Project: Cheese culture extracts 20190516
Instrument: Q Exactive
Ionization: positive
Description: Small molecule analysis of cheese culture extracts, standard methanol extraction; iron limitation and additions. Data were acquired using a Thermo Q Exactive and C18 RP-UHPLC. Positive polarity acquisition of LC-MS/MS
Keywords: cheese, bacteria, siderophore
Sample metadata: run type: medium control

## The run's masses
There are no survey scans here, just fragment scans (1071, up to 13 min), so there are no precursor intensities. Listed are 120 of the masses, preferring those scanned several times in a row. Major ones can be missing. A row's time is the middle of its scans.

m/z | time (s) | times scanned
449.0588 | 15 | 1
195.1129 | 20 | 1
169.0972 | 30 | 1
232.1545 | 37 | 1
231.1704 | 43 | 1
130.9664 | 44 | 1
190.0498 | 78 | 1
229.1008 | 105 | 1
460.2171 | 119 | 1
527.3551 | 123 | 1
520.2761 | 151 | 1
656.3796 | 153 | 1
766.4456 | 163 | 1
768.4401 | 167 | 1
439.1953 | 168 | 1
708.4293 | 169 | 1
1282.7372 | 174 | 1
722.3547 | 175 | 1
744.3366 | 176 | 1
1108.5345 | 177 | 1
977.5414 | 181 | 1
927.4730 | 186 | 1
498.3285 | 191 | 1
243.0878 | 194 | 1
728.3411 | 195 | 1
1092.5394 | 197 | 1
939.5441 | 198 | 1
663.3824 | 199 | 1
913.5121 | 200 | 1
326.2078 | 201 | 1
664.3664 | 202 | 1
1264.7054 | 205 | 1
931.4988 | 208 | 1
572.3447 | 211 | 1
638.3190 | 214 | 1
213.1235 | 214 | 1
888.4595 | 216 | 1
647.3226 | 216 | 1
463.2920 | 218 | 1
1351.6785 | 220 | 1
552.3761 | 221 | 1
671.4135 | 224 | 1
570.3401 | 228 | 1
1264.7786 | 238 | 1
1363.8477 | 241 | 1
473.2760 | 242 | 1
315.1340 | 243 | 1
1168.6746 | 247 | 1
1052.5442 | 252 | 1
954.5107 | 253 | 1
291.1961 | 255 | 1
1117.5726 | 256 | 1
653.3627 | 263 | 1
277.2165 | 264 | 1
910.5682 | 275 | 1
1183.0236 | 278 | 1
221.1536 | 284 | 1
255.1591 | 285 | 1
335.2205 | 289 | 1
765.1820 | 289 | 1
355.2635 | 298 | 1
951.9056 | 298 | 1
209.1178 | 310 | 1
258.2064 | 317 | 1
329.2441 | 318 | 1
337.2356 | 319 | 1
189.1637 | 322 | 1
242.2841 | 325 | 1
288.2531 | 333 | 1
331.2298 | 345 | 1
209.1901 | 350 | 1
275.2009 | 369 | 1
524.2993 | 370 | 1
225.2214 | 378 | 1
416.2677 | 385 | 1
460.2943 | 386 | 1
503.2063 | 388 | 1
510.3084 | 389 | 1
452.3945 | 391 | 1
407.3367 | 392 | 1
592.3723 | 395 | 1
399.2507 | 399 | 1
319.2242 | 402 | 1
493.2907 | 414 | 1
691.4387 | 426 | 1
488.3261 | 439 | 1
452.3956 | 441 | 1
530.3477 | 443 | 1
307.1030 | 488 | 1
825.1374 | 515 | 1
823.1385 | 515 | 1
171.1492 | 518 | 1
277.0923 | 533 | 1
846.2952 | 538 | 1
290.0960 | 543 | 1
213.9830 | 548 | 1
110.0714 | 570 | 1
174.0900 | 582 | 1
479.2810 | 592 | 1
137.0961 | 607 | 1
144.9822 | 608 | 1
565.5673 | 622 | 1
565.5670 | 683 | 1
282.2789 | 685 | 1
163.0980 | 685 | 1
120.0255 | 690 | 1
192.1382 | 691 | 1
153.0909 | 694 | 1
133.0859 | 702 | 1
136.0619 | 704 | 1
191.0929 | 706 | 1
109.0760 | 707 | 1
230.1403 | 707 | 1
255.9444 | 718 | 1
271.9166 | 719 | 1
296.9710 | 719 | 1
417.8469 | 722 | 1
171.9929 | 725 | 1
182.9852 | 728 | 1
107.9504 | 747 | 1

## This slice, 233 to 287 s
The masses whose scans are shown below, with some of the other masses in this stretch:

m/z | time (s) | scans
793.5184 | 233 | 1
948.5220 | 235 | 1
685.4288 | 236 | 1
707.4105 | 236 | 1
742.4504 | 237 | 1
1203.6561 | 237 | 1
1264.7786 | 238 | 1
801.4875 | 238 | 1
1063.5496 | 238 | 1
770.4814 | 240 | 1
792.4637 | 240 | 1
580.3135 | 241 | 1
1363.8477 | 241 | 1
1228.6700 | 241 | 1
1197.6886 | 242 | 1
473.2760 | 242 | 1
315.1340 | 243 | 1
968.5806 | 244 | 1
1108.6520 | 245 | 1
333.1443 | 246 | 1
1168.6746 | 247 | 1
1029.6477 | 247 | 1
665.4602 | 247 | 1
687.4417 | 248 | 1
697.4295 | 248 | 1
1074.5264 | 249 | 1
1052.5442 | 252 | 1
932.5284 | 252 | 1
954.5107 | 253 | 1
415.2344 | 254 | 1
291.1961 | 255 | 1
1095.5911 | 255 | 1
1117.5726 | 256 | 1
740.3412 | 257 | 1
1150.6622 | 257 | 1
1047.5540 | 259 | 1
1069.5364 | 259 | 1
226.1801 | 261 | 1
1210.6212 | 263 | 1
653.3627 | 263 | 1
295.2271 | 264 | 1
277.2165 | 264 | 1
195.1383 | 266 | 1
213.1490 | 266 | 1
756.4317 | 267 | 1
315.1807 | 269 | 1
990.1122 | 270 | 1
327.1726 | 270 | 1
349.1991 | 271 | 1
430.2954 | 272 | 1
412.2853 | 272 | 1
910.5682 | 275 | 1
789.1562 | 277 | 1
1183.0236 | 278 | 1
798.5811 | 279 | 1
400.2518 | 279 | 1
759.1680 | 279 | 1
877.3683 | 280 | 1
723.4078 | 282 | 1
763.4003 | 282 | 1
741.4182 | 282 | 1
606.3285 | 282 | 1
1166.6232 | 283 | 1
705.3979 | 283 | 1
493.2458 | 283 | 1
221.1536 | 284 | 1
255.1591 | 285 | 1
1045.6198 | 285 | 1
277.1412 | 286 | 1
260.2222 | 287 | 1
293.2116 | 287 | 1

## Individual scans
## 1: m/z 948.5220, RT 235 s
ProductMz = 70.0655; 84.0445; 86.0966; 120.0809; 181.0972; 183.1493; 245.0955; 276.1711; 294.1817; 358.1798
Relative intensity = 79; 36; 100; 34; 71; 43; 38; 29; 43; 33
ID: Low-mass fragments fit 120.0809 C8H10N+, 86.0966 C5H12N+, 84.0445 C4H6NO+, 70.0655 C4H8N+. Possible markers: 120.0809 (phenylalanine immonium), 86.0966 (leucine or isoleucine immonium), 84.0445 (glutamate or glutamine fragment). No formula scored well. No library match.

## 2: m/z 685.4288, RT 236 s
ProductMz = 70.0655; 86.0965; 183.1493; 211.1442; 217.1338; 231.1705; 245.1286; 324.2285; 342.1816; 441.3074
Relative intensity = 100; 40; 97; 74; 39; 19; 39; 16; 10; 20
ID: Ion C36H57N6O7+, likely [M+H]+ of C36H56N6O7; structure open. Confidence 0.96. Likely class: Polypeptides.
Peak formulas, by exact mass: 70.0655: C4H8N+; 86.0965: C5H12N+; 183.1493: C10H19N2O+; 211.1442: C11H19N2O2+; 217.1338: C13H17N2O+; 231.1705: C11H23N2O3+; 245.1286: C14H17N2O2+; 324.2285: C17H30N3O3+; 342.1816: C19H24N3O3+; 441.3074: C22H41N4O5+

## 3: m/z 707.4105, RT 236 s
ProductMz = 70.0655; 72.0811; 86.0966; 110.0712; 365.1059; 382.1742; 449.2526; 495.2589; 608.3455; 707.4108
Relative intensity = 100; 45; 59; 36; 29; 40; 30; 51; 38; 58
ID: Appears at about the same time as scan 2, and the two masses fit one molecule, C36H56N6O7, as [M+H]+ there and [M+Na]+ here. So this ion is probably C36H56N6NaO7+.
Peak formulas, by exact mass: 70.0655: C4H8N+; 72.0811: C4H10N+; 86.0966: C5H12N+; 110.0712: C5H8N3+; 382.1742: C19H25N3NaO4+; 495.2589: C25H36N4NaO5+; 608.3455: C33H46N5O6+; 707.4108: precursor

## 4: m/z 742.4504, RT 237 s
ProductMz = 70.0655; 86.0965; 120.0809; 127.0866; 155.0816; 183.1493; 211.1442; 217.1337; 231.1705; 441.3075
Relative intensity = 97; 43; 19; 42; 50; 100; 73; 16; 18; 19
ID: Ion C38H60N7O8+, likely [M+H]+ of C38H59N7O8; structure open. Confidence 0.99. Likely class: Polypeptides.
Ranked candidates for C38H59N7O8 [M+H]+: 48% CCC(C)C(NC(=O)C(NC(=O)C1CCCN1C(=O)C(Cc1ccccc1)NC(=O)C1CCCN1C(=O)CN)C(C)CC)C(=O)NC(C(=O)O)C(C)C; 12% CCC(C)C(NC(=O)C1CCCN1C(=O)C(Cc1ccccc1)NC(=O)C1CCCN1C(=O)CN)C(=O)NC(CC(C)C)C(=O)NC(C(=O)O)C(C)C; 40% not listed
Peak formulas, by exact mass: 70.0655: C4H8N+; 86.0965: C5H12N+; 120.0809: C8H10N+; 127.0866: C6H11N2O+; 155.0816: C7H11N2O2+; 183.1493: C10H19N2O+; 211.1442: C11H19N2O2+; 217.1337: C13H17N2O+; 231.1705: C11H23N2O3+; 441.3075: C22H41N4O5+

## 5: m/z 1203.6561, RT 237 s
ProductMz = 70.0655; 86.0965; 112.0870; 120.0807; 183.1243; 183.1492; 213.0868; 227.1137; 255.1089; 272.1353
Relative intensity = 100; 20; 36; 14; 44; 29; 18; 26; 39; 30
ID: Low-mass fragments fit 120.0807 C8H10N+, 112.0870 C5H10N3+, 86.0965 C5H12N+, 70.0655 C4H8N+. Possible markers: 86.0965 (leucine or isoleucine immonium), 70.0655 (proline immonium). No formula scored well. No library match.

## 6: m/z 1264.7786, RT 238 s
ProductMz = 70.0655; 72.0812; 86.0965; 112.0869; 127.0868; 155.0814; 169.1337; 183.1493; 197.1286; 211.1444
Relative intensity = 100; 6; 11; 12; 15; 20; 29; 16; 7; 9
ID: Low-mass fragments fit 169.1337 C9H17N2O+, 155.0814 C7H11N2O2+, 127.0868 C6H11N2O+, 112.0869 C5H10N3+, 86.0965 C5H12N+, 72.0812 C4H10N+, 70.0655 C4H8N+. Possible markers: 70.0655 (proline immonium). No formula scored well. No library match.

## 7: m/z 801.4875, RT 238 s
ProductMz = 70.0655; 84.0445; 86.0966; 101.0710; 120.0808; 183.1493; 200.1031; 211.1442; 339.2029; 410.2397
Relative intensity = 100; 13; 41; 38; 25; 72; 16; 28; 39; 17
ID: Low-mass fragments fit 120.0808 C8H10N+, 101.0710 C4H9N2O+, 86.0966 C5H12N+, 84.0445 C4H6NO+, 70.0655 C4H8N+. Possible markers: 120.0808 (phenylalanine immonium), 86.0966 (leucine or isoleucine immonium), 70.0655 (proline immonium). No formula scored well. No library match.

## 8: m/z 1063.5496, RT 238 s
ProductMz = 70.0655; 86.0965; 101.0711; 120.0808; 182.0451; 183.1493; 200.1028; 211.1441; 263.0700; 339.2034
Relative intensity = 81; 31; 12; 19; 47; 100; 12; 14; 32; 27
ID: Low-mass fragments fit 120.0808 C8H10N+, 101.0711 C4H9N2O+, 86.0965 C5H12N+, 70.0655 C4H8N+. Possible markers: 120.0808 (phenylalanine immonium), 86.0965 (leucine or isoleucine immonium), 70.0655 (proline immonium). No formula scored well. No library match.

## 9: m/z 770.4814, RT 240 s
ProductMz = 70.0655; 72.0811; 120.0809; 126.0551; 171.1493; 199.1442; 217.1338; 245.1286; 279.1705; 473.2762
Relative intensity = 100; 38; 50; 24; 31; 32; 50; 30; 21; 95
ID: Ion C40H64N7O8+, likely [M+H]+ of C40H63N7O8; structure open. Confidence 0.86. Likely class: Polypeptides.
Ranked candidates for C40H63N7O8 [M+H]+: 13% CC(C)CC(NC(=O)C(Cc1ccccc1)NC(=O)C1CCCN1C(=O)C1CCCN1C(=O)C(NC(=O)C(NC(=O)C(N)C(C)C)C(C)C)C(C)C)C(=O)O (in silico); 3% CCC(C)C(NC(=O)C(Cc1ccccc1)NC(=O)C1CCCN1C(=O)C1CCCN1C(=O)C(NC(=O)C(NC(=O)C(N)C(C)C)C(C)C)C(C)C)C(=O)O (in silico); 84% not listed
Peak formulas, by exact mass: 70.0655: C4H8N+; 72.0811: C4H10N+; 120.0809: C8H10N+; 126.0551: C6H8NO2+; 171.1493: C9H19N2O+; 199.1442: C10H19N2O2+; 217.1338: C13H17N2O+; 245.1286: C14H17N2O2+; 279.1705: C15H23N2O3+; 473.2762: C25H37N4O5+

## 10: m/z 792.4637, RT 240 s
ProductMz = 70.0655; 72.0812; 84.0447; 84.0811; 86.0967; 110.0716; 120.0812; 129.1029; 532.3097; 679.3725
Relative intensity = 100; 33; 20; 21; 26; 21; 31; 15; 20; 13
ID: Elutes with scan 9, and together they fit one molecule, C40H63N7O8, as [M+H]+ there and [M+Na]+ here. That would make the ion C40H63N7NaO8+.
Peak formulas, by exact mass: 70.0655: C4H8N+; 72.0812: C4H10N+; 84.0447: C4H6NO+; 84.0811: C5H10N+; 86.0967: C5H12N+; 110.0716: C5H8N3+; 120.0812: C8H10N+; 129.1029: C6H13N2O+; 679.3725: C37H51N4O8+

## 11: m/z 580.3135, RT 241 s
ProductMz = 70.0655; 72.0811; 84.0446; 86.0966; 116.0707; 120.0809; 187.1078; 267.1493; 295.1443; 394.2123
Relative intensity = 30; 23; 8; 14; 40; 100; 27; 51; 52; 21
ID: [M+H]+ of C31H41N5O6; probably CC(NC(=O)C(NC(=O)C(Cc1ccccc1)NC(=O)C(N)Cc1ccccc1)C(C)C)C(=O)N1CCCC1C(=O)O or a near isomer. Confidence 0.74. Likely class: Polypeptides.
Peak formulas, by exact mass: 70.0655: C4H8N+; 72.0811: C4H10N+; 84.0446: C4H6NO+; 86.0966: C5H12N+; 116.0707: C5H10NO2+; 120.0809: C8H10N+; 187.1078: C8H15N2O3+; 267.1493: C17H19N2O+; 295.1443: C18H19N2O2+; 394.2123: C23H28N3O3+

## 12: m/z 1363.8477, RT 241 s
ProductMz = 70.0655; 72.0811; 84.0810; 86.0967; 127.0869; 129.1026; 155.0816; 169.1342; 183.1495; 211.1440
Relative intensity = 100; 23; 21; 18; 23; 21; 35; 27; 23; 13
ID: Low-mass fragments fit 169.1342 C9H17N2O+, 155.0816 C7H11N2O2+, 129.1026 C6H13N2O+, 127.0869 C6H11N2O+, 86.0967 C5H12N+, 84.0810 C5H10N+, 72.0811 C4H10N+, 70.0655 C4H8N+. Possible markers: 86.0967 (leucine or isoleucine immonium), 84.0810 (lysine or pipecolate immonium), 70.0655 (proline immonium). No formula scored well. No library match.

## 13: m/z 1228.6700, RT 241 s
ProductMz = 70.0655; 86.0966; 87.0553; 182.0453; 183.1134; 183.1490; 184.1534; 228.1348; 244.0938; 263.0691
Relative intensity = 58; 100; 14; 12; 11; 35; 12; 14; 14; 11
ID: Low-mass fragments fit 87.0553 C3H7N2O+, 86.0966 C5H12N+, 70.0655 C4H8N+. Possible markers: 86.0966 (leucine or isoleucine immonium), 70.0655 (proline immonium). No formula scored well. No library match.

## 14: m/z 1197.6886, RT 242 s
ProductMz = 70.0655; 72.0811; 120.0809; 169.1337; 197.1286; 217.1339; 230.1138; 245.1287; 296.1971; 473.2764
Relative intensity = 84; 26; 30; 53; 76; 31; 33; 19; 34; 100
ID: Low-mass fragments fit 169.1337 C9H17N2O+, 120.0809 C8H10N+, 72.0811 C4H10N+, 70.0655 C4H8N+. Possible markers: 120.0809 (phenylalanine immonium), 70.0655 (proline immonium). No formula scored well. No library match.

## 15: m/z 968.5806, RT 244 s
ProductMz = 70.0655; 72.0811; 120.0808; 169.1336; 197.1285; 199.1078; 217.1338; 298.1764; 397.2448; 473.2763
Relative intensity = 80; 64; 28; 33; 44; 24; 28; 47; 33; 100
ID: Tentatively CC(C)CC(NC(=O)C(Cc1ccccc1)NC(=O)C1CCCN1C(=O)C1CCCN1C(=O)C(NC(=O)C(NC(=O)C(NC(=O)C1CCCN1C(=O)C(N)C(C)O)C(C)C)C(C)C)C(C)C)C(=O)O or a related isomer (C49H77N9O11, [M+H]+). Confidence 0.51. Likely class: Polypeptides.
Ranked candidates for C49H77N9O11 [M+H]+: 29% CC(C)CC(NC(=O)C(Cc1ccccc1)NC(=O)C1CCCN1C(=O)C1CCCN1C(=O)C(NC(=O)C(NC(=O)C(NC(=O)C1CCCN1C(=O)C(N)C(C)O)C(C)C)C(C)C)C(C)C)C(=O)O; 71% not listed
Peak formulas, by exact mass: 70.0655: C4H8N+; 72.0811: C4H10N+; 120.0808: C8H10N+; 169.1336: C9H17N2O+; 197.1285: C10H17N2O2+; 199.1078: C9H15N2O3+; 217.1338: C13H17N2O+; 298.1764: C14H24N3O4+

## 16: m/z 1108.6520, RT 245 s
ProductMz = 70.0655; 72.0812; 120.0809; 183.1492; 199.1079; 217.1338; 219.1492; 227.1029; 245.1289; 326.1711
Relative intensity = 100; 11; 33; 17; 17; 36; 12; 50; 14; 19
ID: Low-mass fragments fit 120.0809 C8H10N+, 72.0812 C4H10N+, 70.0655 C4H8N+. Possible markers: 120.0809 (phenylalanine immonium), 70.0655 (proline immonium). No formula scored well. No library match.

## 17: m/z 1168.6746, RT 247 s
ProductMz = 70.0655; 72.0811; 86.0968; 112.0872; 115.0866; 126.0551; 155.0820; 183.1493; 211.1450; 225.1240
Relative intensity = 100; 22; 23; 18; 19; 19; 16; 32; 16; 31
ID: Low-mass fragments fit 155.0820 C7H11N2O2+, 126.0551 C6H8NO2+, 115.0866 C5H11N2O+, 112.0872 C5H10N3+, 86.0968 C5H12N+, 72.0811 C4H10N+, 70.0655 C4H8N+. Possible markers: 86.0968 (leucine or isoleucine immonium), 70.0655 (proline immonium). No formula scored well. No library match.

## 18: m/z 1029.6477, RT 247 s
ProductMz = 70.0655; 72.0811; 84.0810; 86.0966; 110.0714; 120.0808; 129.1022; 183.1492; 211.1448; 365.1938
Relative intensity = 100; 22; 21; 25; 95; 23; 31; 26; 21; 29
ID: Low-mass fragments fit 129.1022 C6H13N2O+, 120.0808 C8H10N+, 110.0714 C5H8N3+, 86.0966 C5H12N+, 84.0810 C5H10N+, 72.0811 C4H10N+, 70.0655 C4H8N+. Possible markers: 120.0808 (phenylalanine immonium), 110.0714 (histidine immonium), 86.0966 (leucine or isoleucine immonium). No formula scored well. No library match.

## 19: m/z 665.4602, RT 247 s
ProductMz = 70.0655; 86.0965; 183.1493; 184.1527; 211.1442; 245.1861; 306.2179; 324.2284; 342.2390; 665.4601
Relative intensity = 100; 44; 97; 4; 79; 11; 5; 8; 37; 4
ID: Ion formula probably C34H61N6O7+. Confidence 0.82. Likely class: Carboxylic acids and derivatives.
Peak formulas, by exact mass: 70.0655: C4H8N+; 86.0965: C5H12N+; 183.1493: C10H19N2O+; 211.1442: C11H19N2O2+; 245.1861: C12H25N2O3+; 306.2179: C17H28N3O2+; 324.2284: C17H30N3O3+; 342.2390: C17H32N3O4+; 665.4601: precursor

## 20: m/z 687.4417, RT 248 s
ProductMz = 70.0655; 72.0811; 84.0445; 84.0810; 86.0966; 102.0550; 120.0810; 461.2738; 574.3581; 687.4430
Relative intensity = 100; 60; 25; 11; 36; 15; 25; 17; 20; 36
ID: Ion C34H60N6NaO7+, likely [M+Na]+ of C34H60N6O7; structure open. Another ion of the same compound would help confirm this. Confidence 0.77.
Peak formulas, by exact mass: 70.0655: C4H8N+; 72.0811: C4H10N+; 84.0445: C4H6NO+; 84.0810: C5H10N+; 86.0966: C5H12N+; 102.0550: C4H8NO2+; 120.0810: C8H10N+; 574.3581: C28H49N5NaO6+; 687.4430: precursor

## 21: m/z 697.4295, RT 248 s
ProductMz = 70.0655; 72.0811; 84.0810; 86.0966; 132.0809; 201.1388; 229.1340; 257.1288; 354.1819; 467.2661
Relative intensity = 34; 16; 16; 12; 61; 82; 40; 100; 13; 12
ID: Low-mass fragments fit 132.0809 C9H10N+, 86.0966 C5H12N+, 84.0810 C5H10N+, 72.0811 C4H10N+, 70.0655 C4H8N+. Possible markers: 84.0810 (lysine or pipecolate immonium), 70.0655 (proline immonium). No formula scored well. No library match.

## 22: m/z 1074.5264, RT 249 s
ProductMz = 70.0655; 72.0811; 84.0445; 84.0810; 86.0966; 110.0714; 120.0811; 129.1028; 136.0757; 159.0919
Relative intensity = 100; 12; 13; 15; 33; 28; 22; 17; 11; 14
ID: Tentatively CC(NC(=O)C(NC(=O)C(N)Cc1ccccc1)C(C)C)C(=O)N1CCCC1C(=O)NC(Cc1ccccc1)C(=O)N1CCCC1C(=O)NC(CCC(=O)O)C(=O)NC(C(=O)NC(Cc1ccccc1)C(=O)O)C(C)C or a related isomer (C55H73N9O12, [M+Na]+). Confidence 0.59. Likely class: Carboxylic acids and derivatives. Another ion of the same compound would help confirm this.
Peak formulas, by exact mass: 70.0655: C4H8N+; 72.0811: C4H10N+; 84.0445: C4H6NO+; 84.0810: C5H10N+; 86.0966: C5H12N+; 110.0714: C5H8N3+; 120.0811: C8H10N+; 129.1028: C6H13N2O+; 136.0757: C8H10NO+; 159.0919: C10H11N2+

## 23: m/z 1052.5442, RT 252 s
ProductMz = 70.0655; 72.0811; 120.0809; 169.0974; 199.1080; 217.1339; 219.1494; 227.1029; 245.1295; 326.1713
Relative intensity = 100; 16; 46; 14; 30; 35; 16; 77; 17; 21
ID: Appears at about the same time as scan 22, and the two masses fit one molecule, C55H73N9O12, as [M+Na]+ there and [M+H]+ here. Tentatively CC(NC(=O)C(NC(=O)C(N)Cc1ccccc1)C(C)C)C(=O)N1CCCC1C(=O)NC(Cc1ccccc1)C(=O)N1CCCC1C(=O)NC(CCC(=O)O)C(=O)NC(C(=O)NC(Cc1ccccc1)C(=O)O)C(C)C or a related isomer (C55H73N9O12, [M+H]+). Confidence 0.64. Likely class: Carboxylic acids and derivatives.
Peak formulas, by exact mass: 70.0655: C4H8N+; 72.0811: C4H10N+; 120.0809: C8H10N+; 169.0974: C8H13N2O2+; 199.1080: C9H15N2O3+; 217.1339: C13H17N2O+; 219.1494: C13H19N2O+; 227.1029: C10H15N2O4+; 245.1295: C14H17N2O2+; 326.1713: C15H24N3O5+

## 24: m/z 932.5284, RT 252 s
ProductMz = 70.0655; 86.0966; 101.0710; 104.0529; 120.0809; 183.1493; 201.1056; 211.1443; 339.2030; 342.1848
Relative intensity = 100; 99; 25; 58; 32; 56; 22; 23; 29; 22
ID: The ion is C45H74N9O10S+. Confidence 0.92. Likely class: Polypeptides.
Peak formulas, by exact mass: 70.0655: C4H8N+; 86.0966: C5H12N+; 101.0710: C4H9N2O+; 104.0529: C4H10NS+; 120.0809: C8H10N+; 183.1493: C10H19N2O+; 339.2030: C16H27N4O4+

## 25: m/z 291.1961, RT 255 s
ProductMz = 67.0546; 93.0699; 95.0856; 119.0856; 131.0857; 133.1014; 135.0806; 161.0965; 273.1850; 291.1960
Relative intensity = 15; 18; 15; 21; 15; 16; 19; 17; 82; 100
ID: Level 3: related to the [M+H-H2O]+ ion of Prostaglandin A1, CCCCCC(O)C=CC1C=CC(=O)C1CCCCCCC(=O)O, with -C2H4 (-28.0313 Da). That gives C18H27O3+. The formula is firmer than the structure.
Peak formulas, by exact mass: 67.0546: C5H7+; 93.0699: C7H9+; 95.0856: C7H11+; 119.0856: C9H11+; 131.0857: C10H11+; 133.1014: C10H13+; 135.0806: C9H11O+; 161.0965: C11H13O+; 273.1850: C18H25O2+ (H2O lost); 291.1960: precursor

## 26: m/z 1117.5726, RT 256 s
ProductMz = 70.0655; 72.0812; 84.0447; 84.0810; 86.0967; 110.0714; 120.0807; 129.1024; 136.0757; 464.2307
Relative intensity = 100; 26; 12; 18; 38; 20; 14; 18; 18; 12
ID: Low-mass fragments fit 136.0757 C8H10NO+, 129.1024 C6H13N2O+, 120.0807 C8H10N+, 110.0714 C5H8N3+, 86.0967 C5H12N+, 84.0810 C5H10N+, 84.0447 C4H6NO+, 72.0812 C4H10N+, 70.0655 C4H8N+. Possible markers: 136.0757 (tyrosine immonium), 110.0714 (histidine immonium), 86.0967 (leucine or isoleucine immonium). No formula scored well. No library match.

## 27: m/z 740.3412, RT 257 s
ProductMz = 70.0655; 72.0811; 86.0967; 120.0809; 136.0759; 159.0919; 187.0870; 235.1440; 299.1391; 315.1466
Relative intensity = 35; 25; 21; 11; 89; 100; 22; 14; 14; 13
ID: Ion C39H46N7O8+, likely [M+H]+ of C39H45N7O8; structure open. Confidence 0.95. Likely class: Carboxylic acids and derivatives.
Ranked candidates for C39H45N7O8 [M+H]+: 9% CC1NC(=O)C(Cc2c[nH]c3ccccc23)NC(=O)C(Cc2ccc(O)cc2)NC(=O)C(Cc2ccc(O)cc2)NC(=O)C(C(C)C)NC(=O)CNC1=O (in silico); 4% CC1NC(=O)CNC(=O)C(C(C)C)NC(=O)C(Cc2ccc(O)cc2)NC(=O)C(Cc2ccc(O)cc2)NC(=O)C(Cc2c[nH]c3ccccc23)NC1=O (in silico); 87% not listed
Peak formulas, by exact mass: 70.0655: C4H8N+; 72.0811: C4H10N+; 86.0967: C5H12N+; 120.0809: C8H10N+; 136.0759: C8H10NO+; 159.0919: C10H11N2+; 187.0870: C11H11N2O+; 235.1440: C13H19N2O2+; 299.1391: C17H19N2O3+

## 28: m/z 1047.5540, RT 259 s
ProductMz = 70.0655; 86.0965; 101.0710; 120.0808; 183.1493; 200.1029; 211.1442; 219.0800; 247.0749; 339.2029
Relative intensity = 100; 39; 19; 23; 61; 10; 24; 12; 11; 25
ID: The ion is C49H79N10O13S+. Confidence 0.91.
Peak formulas, by exact mass: 70.0655: C4H8N+; 86.0965: C5H12N+; 101.0710: C4H9N2O+; 120.0808: C8H10N+; 183.1493: C10H19N2O+

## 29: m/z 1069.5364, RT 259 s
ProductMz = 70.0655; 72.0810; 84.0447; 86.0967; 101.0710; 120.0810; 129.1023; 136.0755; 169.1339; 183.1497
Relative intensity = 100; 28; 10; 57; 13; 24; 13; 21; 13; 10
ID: Ion C49H78N10NaO13S+, likely [M+Na]+ of C49H78N10O13S; structure open. Another ion of the same compound would help confirm this. Confidence 0.80.
Peak formulas, by exact mass: 70.0655: C4H8N+; 72.0810: C4H10N+; 84.0447: C4H6NO+; 86.0967: C5H12N+; 101.0710: C4H9N2O+; 120.0810: C8H10N+; 129.1023: C6H13N2O+; 136.0755: C8H10NO+; 169.1339: C9H17N2O+; 183.1497: C10H19N2O+

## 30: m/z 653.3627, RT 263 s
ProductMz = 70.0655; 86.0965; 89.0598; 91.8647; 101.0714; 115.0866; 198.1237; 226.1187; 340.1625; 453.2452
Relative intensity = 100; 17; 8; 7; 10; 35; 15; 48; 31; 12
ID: Ion C29H49N8O9+, likely [M+H]+ of C29H48N8O9; structure open. Confidence 0.87.
Peak formulas, by exact mass: 70.0655: C4H8N+; 86.0965: C5H12N+; 89.0598: C4H9O2+; 101.0714: C4H9N2O+; 115.0866: C5H11N2O+; 198.1237: C9H16N3O2+; 226.1187: C10H16N3O3+; 340.1625: C14H22N5O5+; 453.2452: C20H33N6O6+

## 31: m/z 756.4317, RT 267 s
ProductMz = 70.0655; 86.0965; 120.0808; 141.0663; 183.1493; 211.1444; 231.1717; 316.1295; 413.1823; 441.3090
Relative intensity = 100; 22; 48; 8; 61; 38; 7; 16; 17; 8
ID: Low-mass fragments fit 141.0663 C6H9N2O2+, 120.0808 C8H10N+, 86.0965 C5H12N+, 70.0655 C4H8N+. Possible markers: 120.0808 (phenylalanine immonium), 86.0965 (leucine or isoleucine immonium), 70.0655 (proline immonium). No formula scored well. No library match.

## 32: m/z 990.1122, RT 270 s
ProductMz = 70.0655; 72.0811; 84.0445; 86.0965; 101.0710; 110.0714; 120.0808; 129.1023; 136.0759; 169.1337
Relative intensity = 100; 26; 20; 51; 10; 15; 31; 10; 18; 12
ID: Low-mass fragments fit 169.1337 C9H17N2O+, 136.0759 C8H10NO+, 129.1023 C6H13N2O+, 120.0808 C8H10N+, 110.0714 C5H8N3+, 101.0710 C4H9N2O+, 86.0965 C5H12N+, 84.0445 C4H6NO+, 72.0811 C4H10N+, 70.0655 C4H8N+. Possible markers: 136.0759 (tyrosine immonium), 120.0808 (phenylalanine immonium), 110.0714 (histidine immonium). No formula scored well. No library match.

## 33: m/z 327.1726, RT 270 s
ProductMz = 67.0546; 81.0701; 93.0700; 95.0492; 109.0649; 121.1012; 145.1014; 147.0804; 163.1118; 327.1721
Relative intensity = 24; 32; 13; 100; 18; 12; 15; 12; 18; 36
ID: Low-mass fragments fit 163.1118 C11H15O+, 145.1014 C11H13+, 121.1012 C9H13+, 109.0649 C7H9O+, 95.0492 C6H7O+, 93.0700 C7H9+, 81.0701 C6H9+, 67.0546 C5H7+. Candidate ion formulas, none certain: C17H28O4P+, score 0.24. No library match.

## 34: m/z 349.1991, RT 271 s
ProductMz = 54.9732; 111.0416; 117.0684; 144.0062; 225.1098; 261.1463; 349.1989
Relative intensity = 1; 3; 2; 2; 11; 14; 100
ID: Ion C18H30NaO5+, likely [M+Na]+ of C18H30O5; structure open. Confidence 0.97.
Ranked candidates for C18H30O5 [M+Na]+: 9% CCC(O)C1CC(C=CC=CCCCCCCCC(=O)O)OO1; 91% not listed
Peak formulas, by exact mass: 111.0416: C4H8NaO2+; 144.0062: C5H4O5+•; 225.1098: C10H18NaO4+; 261.1463: C14H22NaO3+ (C4H8O2 lost); 349.1989: precursor

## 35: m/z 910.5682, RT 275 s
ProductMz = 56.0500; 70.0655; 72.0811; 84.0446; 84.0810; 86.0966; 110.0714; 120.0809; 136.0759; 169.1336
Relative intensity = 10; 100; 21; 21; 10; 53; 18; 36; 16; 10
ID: Low-mass fragments fit 169.1336 C9H17N2O+, 136.0759 C8H10NO+, 120.0809 C8H10N+, 110.0714 C5H8N3+, 86.0966 C5H12N+, 84.0810 C5H10N+, 84.0446 C4H6NO+, 72.0811 C4H10N+, 70.0655 C4H8N+, 56.0500 C3H6N+. Possible markers: 136.0759 (tyrosine immonium), 120.0809 (phenylalanine immonium), 110.0714 (histidine immonium). No formula scored well. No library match.

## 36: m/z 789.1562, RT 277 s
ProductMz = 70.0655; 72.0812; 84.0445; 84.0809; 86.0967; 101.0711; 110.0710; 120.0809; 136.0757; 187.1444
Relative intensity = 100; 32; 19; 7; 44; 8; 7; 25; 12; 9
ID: Low-mass fragments fit 136.0757 C8H10NO+, 120.0809 C8H10N+, 110.0710 C5H8N3+, 101.0711 C4H9N2O+, 86.0967 C5H12N+, 84.0809 C5H10N+, 84.0445 C4H6NO+, 72.0812 C4H10N+, 70.0655 C4H8N+. Possible markers: 120.0809 (phenylalanine immonium), 86.0967 (leucine or isoleucine immonium), 84.0445 (glutamate or glutamine fragment). No formula scored well. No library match.

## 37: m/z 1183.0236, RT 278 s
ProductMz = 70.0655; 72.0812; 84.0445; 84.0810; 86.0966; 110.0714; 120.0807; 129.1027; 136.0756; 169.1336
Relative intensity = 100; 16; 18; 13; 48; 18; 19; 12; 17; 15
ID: Low-mass fragments fit 169.1336 C9H17N2O+, 136.0756 C8H10NO+, 129.1027 C6H13N2O+, 120.0807 C8H10N+, 110.0714 C5H8N3+, 86.0966 C5H12N+, 84.0810 C5H10N+, 84.0445 C4H6NO+, 72.0812 C4H10N+, 70.0655 C4H8N+. Possible markers: 136.0756 (tyrosine immonium), 120.0807 (phenylalanine immonium), 110.0714 (histidine immonium). No formula scored well. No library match.

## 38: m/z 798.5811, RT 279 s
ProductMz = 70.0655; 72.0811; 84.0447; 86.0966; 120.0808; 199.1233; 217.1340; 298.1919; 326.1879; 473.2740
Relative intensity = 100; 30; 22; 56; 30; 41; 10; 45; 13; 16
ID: Low-mass fragments fit 120.0808 C8H10N+, 86.0966 C5H12N+, 84.0447 C4H6NO+, 72.0811 C4H10N+, 70.0655 C4H8N+. Possible markers: 120.0808 (phenylalanine immonium), 86.0966 (leucine or isoleucine immonium), 84.0447 (glutamate or glutamine fragment). No formula scored well. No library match.

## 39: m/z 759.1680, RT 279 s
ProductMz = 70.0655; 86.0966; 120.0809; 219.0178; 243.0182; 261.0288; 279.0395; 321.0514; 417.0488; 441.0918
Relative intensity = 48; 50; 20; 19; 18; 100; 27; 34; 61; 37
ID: Low-mass fragments fit 120.0809 C8H10N+, 86.0966 C5H12N+, 70.0655 C4H8N+. Possible markers: 120.0809 (phenylalanine immonium), 86.0966 (leucine or isoleucine immonium), 70.0655 (proline immonium). No formula scored well. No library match.

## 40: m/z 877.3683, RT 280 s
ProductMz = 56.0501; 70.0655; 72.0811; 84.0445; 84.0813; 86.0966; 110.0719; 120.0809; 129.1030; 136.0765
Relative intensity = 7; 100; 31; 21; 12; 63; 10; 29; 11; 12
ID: Low-mass fragments fit 120.0809 C8H10N+, 110.0719 C5H8N3+, 86.0966 C5H12N+, 84.0813 C5H10N+, 84.0445 C4H6NO+, 72.0811 C4H10N+, 70.0655 C4H8N+, 56.0501 C3H6N+. Possible markers: 120.0809 (phenylalanine immonium), 86.0966 (leucine or isoleucine immonium), 84.0445 (glutamate or glutamine fragment). No formula scored well. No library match.

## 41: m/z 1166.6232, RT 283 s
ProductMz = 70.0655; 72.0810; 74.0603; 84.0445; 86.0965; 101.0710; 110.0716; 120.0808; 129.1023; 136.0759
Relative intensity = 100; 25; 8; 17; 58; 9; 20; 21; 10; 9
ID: Low-mass fragments fit 136.0759 C8H10NO+, 129.1023 C6H13N2O+, 120.0808 C8H10N+, 110.0716 C5H8N3+, 101.0710 C4H9N2O+, 86.0965 C5H12N+, 84.0445 C4H6NO+, 74.0603 C3H8NO+, 72.0810 C4H10N+, 70.0655 C4H8N+. Possible markers: 120.0808 (phenylalanine immonium), 110.0716 (histidine immonium), 86.0965 (leucine or isoleucine immonium). No formula scored well. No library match.

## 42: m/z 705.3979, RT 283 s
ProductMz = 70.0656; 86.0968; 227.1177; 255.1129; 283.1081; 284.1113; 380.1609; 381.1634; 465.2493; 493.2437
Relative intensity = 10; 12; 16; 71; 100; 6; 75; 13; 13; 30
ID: Low-mass fragments fit 86.0968 C5H12N+, 70.0656 C4H8N+. No formula scored well. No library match.

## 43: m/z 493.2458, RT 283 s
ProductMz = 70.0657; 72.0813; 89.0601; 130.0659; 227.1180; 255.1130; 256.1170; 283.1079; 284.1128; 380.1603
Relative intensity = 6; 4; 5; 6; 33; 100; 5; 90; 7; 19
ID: Low-mass fragments fit 89.0601 C4H9O2+, 70.0657 C4H8N+. No formula scored well. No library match.

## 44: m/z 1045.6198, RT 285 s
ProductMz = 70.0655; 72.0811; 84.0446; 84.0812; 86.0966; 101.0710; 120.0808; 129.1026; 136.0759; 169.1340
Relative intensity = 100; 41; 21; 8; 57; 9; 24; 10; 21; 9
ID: Low-mass fragments fit 169.1340 C9H17N2O+, 136.0759 C8H10NO+, 129.1026 C6H13N2O+, 120.0808 C8H10N+, 101.0710 C4H9N2O+, 86.0966 C5H12N+, 84.0812 C5H10N+, 84.0446 C4H6NO+, 72.0811 C4H10N+, 70.0655 C4H8N+. Possible markers: 136.0759 (tyrosine immonium), 120.0808 (phenylalanine immonium), 86.0966 (leucine or isoleucine immonium). No formula scored well. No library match.

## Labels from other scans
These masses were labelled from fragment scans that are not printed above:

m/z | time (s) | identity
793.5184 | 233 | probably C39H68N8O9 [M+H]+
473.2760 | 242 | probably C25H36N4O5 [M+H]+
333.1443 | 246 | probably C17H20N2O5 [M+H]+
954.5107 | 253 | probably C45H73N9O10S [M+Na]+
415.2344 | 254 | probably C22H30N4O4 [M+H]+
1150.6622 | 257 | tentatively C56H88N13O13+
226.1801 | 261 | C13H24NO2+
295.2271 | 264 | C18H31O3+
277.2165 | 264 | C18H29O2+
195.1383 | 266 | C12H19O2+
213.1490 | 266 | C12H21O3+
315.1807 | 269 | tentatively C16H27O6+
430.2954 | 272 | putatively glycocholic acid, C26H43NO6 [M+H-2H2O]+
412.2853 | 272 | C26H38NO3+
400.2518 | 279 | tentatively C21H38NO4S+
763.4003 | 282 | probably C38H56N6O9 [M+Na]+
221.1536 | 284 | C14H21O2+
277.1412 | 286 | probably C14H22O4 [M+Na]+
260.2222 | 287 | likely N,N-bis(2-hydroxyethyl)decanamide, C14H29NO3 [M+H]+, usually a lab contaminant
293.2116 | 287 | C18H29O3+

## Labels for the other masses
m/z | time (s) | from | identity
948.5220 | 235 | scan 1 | unlabelled
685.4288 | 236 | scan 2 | probably C36H56N6O7 [M+H]+
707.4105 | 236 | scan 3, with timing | probably [M+Na]+ of the molecule that gives 685.4288 (C36H56N6O7)
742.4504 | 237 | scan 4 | probably C38H59N7O8 [M+H]+
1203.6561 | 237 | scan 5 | unlabelled
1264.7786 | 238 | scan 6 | unlabelled
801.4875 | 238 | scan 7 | unlabelled
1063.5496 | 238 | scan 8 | unlabelled
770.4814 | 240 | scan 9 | probably C40H63N7O8 [M+H]+
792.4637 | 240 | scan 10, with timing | probably [M+Na]+ of the molecule that gives 770.4814 (C40H63N7O8)
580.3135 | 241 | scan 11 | likely CC(NC(=O)C(NC(=O)C(Cc1ccccc1)NC(=O)C(N)Cc1ccccc1)C(C)C)C(=O)N1CCCC1C(=O)O or an isomer, C31H41N5O6 [M+H]+
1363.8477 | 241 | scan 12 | unlabelled
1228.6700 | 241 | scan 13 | unlabelled
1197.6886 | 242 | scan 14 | unlabelled
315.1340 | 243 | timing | probably [M+H-H2O]+ of the molecule that gives 333.1443 (C17H20N2O5)
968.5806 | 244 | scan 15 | tentatively CC(C)CC(NC(=O)C(Cc1ccccc1)NC(=O)C1CCCN1C(=O)C1CCCN1C(=O)C(NC(=O)C(NC(=O)C(NC(=O)C1CCCN1C(=O)C(N)C(C)O)C(C)C)C(C)C)C(C)C)C(=O)O or an isomer, C49H77N9O11 [M+H]+
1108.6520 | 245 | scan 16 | unlabelled
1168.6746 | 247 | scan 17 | unlabelled
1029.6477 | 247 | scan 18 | unlabelled
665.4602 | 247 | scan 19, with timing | probably [M+H]+ of the molecule that gives 687.4417 (C34H60N6O7)
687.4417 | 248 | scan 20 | probably C34H60N6O7 [M+Na]+
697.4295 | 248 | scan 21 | unlabelled
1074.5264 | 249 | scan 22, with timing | probably [M+Na]+ of the molecule that gives 1052.5442 (C55H73N9O12)
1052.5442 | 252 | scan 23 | tentatively CC(NC(=O)C(NC(=O)C(N)Cc1ccccc1)C(C)C)C(=O)N1CCCC1C(=O)NC(Cc1ccccc1)C(=O)N1CCCC1C(=O)NC(CCC(=O)O)C(=O)NC(C(=O)NC(Cc1ccccc1)C(=O)O)C(C)C or an isomer, C55H73N9O12 [M+H]+
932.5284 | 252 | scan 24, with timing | probably [M+H]+ of the molecule that gives 954.5107 (C45H73N9O10S)
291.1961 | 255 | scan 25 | C18H27O3+
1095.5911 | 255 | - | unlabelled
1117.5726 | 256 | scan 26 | unlabelled
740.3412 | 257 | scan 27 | probably C39H45N7O8 [M+H]+
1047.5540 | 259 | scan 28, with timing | probably [M+H]+ of the molecule that gives 1069.5364 (C49H78N10O13S)
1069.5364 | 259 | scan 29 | probably C49H78N10O13S [M+Na]+
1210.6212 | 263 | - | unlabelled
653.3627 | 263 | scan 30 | probably C29H48N8O9 [M+H]+
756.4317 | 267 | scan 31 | unlabelled
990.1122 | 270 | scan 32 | unlabelled
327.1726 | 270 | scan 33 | unlabelled
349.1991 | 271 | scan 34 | probably C18H30O5 [M+Na]+
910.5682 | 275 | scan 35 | unlabelled
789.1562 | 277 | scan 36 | unlabelled
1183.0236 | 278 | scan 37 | unlabelled
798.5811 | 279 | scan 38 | unlabelled
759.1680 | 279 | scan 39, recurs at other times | unlabelled (perhaps background, or a peak's tail)
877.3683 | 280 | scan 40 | unlabelled
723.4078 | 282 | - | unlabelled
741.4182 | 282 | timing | probably [M+H]+ of the molecule that gives 763.4003 (C38H56N6O9)
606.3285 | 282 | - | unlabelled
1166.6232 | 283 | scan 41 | unlabelled
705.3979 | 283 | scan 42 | unlabelled
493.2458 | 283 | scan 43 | unlabelled
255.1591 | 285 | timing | probably [M+H]+ of the molecule that gives 277.1412 (C14H22O4)
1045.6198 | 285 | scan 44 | unlabelled

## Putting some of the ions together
- At 236 s, 2 masses probably come from one molecule, C36H56N6O7: 685.4288 [M+H]+ and 707.4105 [M+Na]+.
- At 240 s, 2 masses probably come from one molecule, C40H63N7O8: 770.4814 [M+H]+ and 792.4637 [M+Na]+.
- At 246 s, 2 masses probably come from one molecule, C17H20N2O5: 333.1443 [M+H]+ and 315.1340 [M+H-H2O]+.
- At 248 s, 2 masses probably come from one molecule, C34H60N6O7: 687.4417 [M+Na]+ and 665.4602 [M+H]+.
- At 252 s, 2 masses probably come from one molecule, tentatively CC(NC(=O)C(NC(=O)C(N)Cc1ccccc1)C(C)C)C(=O)N1CCCC1C(=O)NC(Cc1ccccc1)C(=O)N1CCCC1C(=O)NC(CCC(=O)O)C(=O)NC(C(=O)NC(Cc1ccccc1)C(=O)O)C(C)C or an isomer (C55H73N9O12): 1052.5442 [M+H]+ and 1074.5264 [M+Na]+.
- At 253 s, 2 masses probably come from one molecule, C45H73N9O10S: 954.5107 [M+Na]+ and 932.5284 [M+H]+.
- At 259 s, 2 masses probably come from one molecule, C49H78N10O13S: 1069.5364 [M+Na]+ and 1047.5540 [M+H]+.
- At 282 s, 2 masses probably come from one molecule, C38H56N6O9: 763.4003 [M+Na]+ and 741.4182 [M+H]+.
- At 286 s, 2 masses probably come from one molecule, C14H22O4: 277.1412 [M+Na]+ and 255.1591 [M+H]+.